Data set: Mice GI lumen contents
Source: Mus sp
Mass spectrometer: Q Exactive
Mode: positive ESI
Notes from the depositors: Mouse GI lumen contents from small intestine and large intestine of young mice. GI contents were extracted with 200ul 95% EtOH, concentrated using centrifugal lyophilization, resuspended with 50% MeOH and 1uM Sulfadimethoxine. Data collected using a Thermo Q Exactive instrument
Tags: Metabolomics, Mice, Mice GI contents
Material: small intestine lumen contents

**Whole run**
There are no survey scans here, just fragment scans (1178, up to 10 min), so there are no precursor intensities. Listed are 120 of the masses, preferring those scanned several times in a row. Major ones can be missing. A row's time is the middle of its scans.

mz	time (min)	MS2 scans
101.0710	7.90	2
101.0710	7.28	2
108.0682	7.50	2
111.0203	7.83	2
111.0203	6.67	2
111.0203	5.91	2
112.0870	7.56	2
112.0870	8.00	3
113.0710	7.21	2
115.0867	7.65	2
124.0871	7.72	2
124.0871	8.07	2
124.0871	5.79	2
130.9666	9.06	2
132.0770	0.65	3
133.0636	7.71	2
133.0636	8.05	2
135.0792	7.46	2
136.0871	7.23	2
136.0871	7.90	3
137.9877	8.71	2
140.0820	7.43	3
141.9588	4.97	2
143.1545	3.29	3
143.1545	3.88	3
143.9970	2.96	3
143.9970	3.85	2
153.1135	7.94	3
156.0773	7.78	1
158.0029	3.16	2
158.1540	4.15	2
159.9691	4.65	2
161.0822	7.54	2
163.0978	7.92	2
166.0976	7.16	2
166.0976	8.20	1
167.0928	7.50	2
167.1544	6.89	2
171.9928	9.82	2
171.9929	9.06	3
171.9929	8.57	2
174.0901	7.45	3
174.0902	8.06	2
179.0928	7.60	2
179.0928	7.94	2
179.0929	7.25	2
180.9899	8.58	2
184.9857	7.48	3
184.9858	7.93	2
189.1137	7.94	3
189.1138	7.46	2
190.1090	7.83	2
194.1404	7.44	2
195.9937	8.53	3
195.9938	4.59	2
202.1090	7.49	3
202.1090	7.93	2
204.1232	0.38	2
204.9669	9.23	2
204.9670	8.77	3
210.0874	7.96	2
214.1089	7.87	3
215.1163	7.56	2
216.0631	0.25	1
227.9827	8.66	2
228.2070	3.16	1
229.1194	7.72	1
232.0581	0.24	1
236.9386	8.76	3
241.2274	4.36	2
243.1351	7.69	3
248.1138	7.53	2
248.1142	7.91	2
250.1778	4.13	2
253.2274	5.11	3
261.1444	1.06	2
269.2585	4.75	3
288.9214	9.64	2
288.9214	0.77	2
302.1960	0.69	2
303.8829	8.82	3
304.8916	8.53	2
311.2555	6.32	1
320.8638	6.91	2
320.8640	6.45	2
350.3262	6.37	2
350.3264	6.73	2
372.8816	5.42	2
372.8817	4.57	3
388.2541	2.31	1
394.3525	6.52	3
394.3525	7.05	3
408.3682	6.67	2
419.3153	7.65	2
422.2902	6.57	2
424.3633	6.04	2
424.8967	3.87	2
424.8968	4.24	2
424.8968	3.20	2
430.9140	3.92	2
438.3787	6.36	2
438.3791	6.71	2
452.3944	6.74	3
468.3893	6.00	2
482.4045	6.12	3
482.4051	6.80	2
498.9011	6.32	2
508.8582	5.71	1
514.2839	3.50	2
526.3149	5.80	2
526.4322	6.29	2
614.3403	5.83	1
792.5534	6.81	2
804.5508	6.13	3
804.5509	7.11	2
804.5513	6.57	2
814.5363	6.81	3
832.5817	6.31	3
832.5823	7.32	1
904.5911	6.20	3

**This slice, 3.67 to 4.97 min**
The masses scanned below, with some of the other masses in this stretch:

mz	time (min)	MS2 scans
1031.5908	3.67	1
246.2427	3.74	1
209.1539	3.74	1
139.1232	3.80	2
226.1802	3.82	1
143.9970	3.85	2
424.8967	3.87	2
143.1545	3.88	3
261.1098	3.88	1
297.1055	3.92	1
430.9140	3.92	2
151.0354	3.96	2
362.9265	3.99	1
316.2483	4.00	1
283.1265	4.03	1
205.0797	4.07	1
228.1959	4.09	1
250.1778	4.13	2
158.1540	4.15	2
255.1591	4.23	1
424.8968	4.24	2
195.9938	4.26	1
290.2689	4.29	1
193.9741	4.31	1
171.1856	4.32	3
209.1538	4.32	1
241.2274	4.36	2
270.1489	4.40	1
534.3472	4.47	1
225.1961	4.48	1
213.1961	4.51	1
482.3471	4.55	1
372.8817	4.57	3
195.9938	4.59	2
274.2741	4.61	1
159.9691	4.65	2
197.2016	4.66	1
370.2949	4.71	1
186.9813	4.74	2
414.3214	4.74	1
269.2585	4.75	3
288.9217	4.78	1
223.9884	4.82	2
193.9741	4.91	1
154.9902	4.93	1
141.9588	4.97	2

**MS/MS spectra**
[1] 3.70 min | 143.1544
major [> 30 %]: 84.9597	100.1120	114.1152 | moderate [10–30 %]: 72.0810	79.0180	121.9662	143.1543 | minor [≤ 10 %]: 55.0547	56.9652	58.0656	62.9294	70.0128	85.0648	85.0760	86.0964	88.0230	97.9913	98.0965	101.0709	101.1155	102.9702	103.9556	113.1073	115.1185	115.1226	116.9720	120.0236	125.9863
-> Likely formula C8H18N2 ([M+H]+, ion C8H19N2+). Estimated probability 0.75.
Assigned peaks:
- 72.0810: C4H10N+ (C4H9N lost)
- 85.0760: C4H9N2+ (C4H10 lost)
- 98.0965: C6H12N+ (C2H7N lost)
- 100.1120: C6H14N+ (C2H5N lost)
- 143.1543: C8H19N2+ (precursor)

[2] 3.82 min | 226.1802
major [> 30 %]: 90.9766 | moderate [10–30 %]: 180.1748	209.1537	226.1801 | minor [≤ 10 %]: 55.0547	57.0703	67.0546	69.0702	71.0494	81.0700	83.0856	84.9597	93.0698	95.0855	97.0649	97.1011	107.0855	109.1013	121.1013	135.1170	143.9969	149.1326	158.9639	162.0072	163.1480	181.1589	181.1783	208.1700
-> Ion formula probably C13H24NO2+. Some main peaks are unassigned, so the spectrum may be mixed.

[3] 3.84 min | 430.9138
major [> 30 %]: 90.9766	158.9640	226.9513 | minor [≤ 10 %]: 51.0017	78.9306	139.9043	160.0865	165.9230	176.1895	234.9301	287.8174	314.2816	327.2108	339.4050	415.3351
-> Likely salt cluster ion. Estimated probability 0.84.

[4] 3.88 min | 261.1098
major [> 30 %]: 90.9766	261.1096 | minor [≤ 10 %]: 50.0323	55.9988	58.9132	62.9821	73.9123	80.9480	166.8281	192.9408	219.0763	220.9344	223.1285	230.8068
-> Likely inorganic or metal-containing ion. Estimated probability 0.80.

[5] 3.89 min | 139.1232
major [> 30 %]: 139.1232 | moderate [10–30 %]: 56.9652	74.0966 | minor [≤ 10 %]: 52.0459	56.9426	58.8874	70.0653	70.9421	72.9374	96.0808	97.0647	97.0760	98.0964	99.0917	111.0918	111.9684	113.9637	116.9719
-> Ion formula probably C8H15N2+. The call may need more than this one scan.

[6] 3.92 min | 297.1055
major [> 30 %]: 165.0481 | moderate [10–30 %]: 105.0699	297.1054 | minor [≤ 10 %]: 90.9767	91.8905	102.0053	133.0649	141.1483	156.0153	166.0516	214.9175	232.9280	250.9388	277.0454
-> Ion formula probably C17H17N2OS+. Estimated probability 0.89.
Assigned peaks:
- 105.0699: C8H9+ (C9H8N2OS lost)
- 133.0649: C9H9O+ (C8H8N2S lost)
- 165.0481: C8H9N2S+ (C9H8O lost)
- 297.1054: C17H17N2OS+ (precursor)

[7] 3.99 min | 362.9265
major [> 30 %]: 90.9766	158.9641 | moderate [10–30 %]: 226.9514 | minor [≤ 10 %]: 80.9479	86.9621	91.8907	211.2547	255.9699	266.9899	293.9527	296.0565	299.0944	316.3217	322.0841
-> Likely salt cluster ion. Estimated probability 0.80.

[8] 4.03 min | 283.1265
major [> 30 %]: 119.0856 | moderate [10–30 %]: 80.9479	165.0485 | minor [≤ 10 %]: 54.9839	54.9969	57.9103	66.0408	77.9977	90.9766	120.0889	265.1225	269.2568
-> Small ions: 119.0856 C9H11+. Candidate ion formulas, none certain: C17H19N2S+ 0.22. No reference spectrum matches.

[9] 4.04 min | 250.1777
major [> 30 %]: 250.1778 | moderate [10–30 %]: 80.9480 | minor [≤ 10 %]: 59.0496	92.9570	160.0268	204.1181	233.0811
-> The ion is C13H25NNaO2+. This ion alone may not settle the call.

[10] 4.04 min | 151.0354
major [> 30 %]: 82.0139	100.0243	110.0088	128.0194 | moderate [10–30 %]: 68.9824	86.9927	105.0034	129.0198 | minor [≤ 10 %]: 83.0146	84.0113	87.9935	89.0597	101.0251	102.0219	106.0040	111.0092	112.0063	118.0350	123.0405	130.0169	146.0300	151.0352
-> Likely magnesium adduct ion: MgC5H7N2O2+. Estimated probability 0.79.

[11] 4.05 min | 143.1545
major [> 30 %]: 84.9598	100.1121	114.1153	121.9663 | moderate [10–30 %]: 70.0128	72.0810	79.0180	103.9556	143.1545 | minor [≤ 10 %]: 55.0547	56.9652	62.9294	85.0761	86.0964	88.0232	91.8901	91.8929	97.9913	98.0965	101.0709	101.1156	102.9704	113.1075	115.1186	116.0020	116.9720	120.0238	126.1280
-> Likely formula C8H18N2 ([M+H]+, ion C8H19N2+). Estimated probability 0.74.
Assigned peaks:
- 72.0810: C4H10N+ (C4H9N lost)
- 85.0761: C4H9N2+ (C4H10 lost)
- 100.1121: C6H14N+ (C2H5N lost)
- 143.1545: C8H19N2+ (precursor)

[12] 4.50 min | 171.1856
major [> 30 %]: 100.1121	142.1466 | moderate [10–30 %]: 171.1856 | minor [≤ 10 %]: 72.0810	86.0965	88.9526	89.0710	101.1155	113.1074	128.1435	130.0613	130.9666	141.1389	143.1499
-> Likely formula C10H22N2 ([M+H]+, ion C10H23N2+). Estimated probability 0.88.
Assigned peaks:
- 72.0810: C4H10N+ (C6H13N lost)
- 86.0965: C5H12N+ (C5H11N lost)
- 100.1121: C6H14N+ (C4H9N lost)
- 113.1074: C6H13N2+ (C4H10 lost)
- 128.1435: C8H18N+ (C2H5N lost)
- 171.1856: C10H23N2+ (precursor)
Structure candidates for C10H22N2 [M+H]+, most likely first:
- N,N,N',N'-tetraethylethene-1,2-diamine, CCN(C=CN(CC)CC)CC: 17%
- not listed: 83%

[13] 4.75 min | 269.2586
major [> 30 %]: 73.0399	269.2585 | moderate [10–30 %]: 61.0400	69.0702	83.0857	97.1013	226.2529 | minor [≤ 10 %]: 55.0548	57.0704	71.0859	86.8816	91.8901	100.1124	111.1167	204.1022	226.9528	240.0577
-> Likely formula C16H32N2O ([M+H]+, ion C16H33N2O+). Estimated probability 0.81.
Assigned peaks:
- 55.0548: C4H7+
- 57.0704: C4H9+
- 69.0702: C5H9+
- 71.0859: C5H11+ (C11H22N2O lost)
- 73.0399: C2H5N2O+ (C14H28 lost)
- 83.0857: C6H11+ (C10H22N2O lost)
- 97.1013: C7H13+ (C9H20N2O lost)
- 100.1124: C6H14N+ (C10H19NO lost)
- 111.1167: C8H15+ (C8H18N2O lost)
- 226.2529: C15H32N+ (HNCO lost)
- 269.2585: C16H33N2O+ (precursor)

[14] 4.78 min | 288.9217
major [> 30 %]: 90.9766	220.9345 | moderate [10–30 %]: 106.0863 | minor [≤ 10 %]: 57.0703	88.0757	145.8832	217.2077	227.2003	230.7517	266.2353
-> Likely inorganic or metal-containing ion. Estimated probability 0.80.

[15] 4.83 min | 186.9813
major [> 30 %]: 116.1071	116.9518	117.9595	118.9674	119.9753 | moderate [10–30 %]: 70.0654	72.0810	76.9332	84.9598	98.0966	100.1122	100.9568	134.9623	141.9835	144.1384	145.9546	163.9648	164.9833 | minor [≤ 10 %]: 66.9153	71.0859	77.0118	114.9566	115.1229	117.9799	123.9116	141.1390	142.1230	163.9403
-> Likely inorganic or metal-containing ion. Estimated probability 0.80.

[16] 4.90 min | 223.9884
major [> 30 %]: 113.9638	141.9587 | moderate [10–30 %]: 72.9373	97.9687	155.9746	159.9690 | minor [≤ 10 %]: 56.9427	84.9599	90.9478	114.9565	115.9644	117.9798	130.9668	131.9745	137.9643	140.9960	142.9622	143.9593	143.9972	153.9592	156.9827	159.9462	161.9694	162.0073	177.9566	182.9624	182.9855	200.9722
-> Likely inorganic or metal-containing ion. Estimated probability 0.80.

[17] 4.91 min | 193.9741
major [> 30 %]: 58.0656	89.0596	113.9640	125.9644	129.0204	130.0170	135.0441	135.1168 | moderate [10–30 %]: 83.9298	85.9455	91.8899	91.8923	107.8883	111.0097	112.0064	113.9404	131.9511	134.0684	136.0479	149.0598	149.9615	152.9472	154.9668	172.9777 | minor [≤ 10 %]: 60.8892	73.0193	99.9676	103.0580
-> No formula scored well. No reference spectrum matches.

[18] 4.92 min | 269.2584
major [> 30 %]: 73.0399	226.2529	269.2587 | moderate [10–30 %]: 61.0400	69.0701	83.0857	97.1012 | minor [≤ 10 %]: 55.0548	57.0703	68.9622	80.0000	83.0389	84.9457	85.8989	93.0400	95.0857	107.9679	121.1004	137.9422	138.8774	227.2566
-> Likely formula C16H32N2O ([M+H]+, ion C16H33N2O+). Estimated probability 0.77.
Assigned peaks:
- 55.0548: C4H7+
- 57.0703: C4H9+
- 69.0701: C5H9+
- 73.0399: C2H5N2O+ (C14H28 lost)
- 83.0857: C6H11+ (C10H22N2O lost)
- 95.0857: C7H11+ (C9H22N2O lost)
- 97.1012: C7H13+ (C9H20N2O lost)
- 121.1004: C9H13+
- 226.2529: C15H32N+ (HNCO lost)
- 269.2587: C16H33N2O+ (precursor)

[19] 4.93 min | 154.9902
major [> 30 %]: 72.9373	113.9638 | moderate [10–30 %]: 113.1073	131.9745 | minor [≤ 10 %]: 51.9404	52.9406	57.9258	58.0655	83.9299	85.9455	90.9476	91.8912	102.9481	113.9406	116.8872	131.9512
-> Likely inorganic or metal-containing ion. Estimated probability 0.80.

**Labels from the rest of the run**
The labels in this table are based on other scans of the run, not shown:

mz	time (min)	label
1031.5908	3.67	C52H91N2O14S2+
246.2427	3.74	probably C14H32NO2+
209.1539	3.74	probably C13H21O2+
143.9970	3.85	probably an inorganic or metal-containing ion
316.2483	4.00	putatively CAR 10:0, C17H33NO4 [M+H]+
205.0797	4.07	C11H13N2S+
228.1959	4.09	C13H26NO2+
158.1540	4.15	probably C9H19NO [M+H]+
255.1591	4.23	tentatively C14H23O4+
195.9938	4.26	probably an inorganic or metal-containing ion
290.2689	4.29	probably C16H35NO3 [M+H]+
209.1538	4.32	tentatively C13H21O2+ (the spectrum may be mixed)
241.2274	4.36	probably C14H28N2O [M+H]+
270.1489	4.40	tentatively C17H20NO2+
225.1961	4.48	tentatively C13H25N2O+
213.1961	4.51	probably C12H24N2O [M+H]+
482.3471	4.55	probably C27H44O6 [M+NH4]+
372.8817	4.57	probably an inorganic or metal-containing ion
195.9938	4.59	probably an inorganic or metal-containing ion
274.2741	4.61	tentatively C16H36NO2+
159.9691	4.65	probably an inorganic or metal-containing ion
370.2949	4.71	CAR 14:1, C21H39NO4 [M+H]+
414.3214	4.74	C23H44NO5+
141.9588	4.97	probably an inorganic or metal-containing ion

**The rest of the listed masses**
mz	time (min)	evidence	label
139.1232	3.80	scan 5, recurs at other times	tentatively C8H15N2+ (perhaps background, or a peak's tail)
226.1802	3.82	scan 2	tentatively C13H24NO2+ (the spectrum may be mixed)
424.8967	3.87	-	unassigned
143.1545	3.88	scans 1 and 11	probably C8H18N2 [M+H]+
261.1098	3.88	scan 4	probably an inorganic or metal-containing ion
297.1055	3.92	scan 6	tentatively C17H17N2OS+
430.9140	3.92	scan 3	probably a salt cluster ion
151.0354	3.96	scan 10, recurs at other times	probably a magnesium adduct ion (perhaps background, or a peak's tail)
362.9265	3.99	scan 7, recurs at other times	probably a salt cluster ion (perhaps background, or a peak's tail)
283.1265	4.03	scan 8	unassigned
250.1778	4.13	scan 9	probably C13H25NNaO2+
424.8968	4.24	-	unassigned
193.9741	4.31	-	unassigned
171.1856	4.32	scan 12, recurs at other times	probably C10H22N2 [M+H]+ (perhaps background, or a peak's tail)
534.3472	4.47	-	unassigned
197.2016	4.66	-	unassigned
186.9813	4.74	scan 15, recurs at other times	probably an inorganic or metal-containing ion (perhaps background, or a peak's tail)
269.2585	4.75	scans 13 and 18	probably C16H32N2O [M+H]+
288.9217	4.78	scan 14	probably an inorganic or metal-containing ion
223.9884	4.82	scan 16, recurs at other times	probably an inorganic or metal-containing ion (perhaps background, or a peak's tail)
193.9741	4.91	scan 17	unassigned
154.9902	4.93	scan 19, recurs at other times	probably an inorganic or metal-containing ion (perhaps background, or a peak's tail)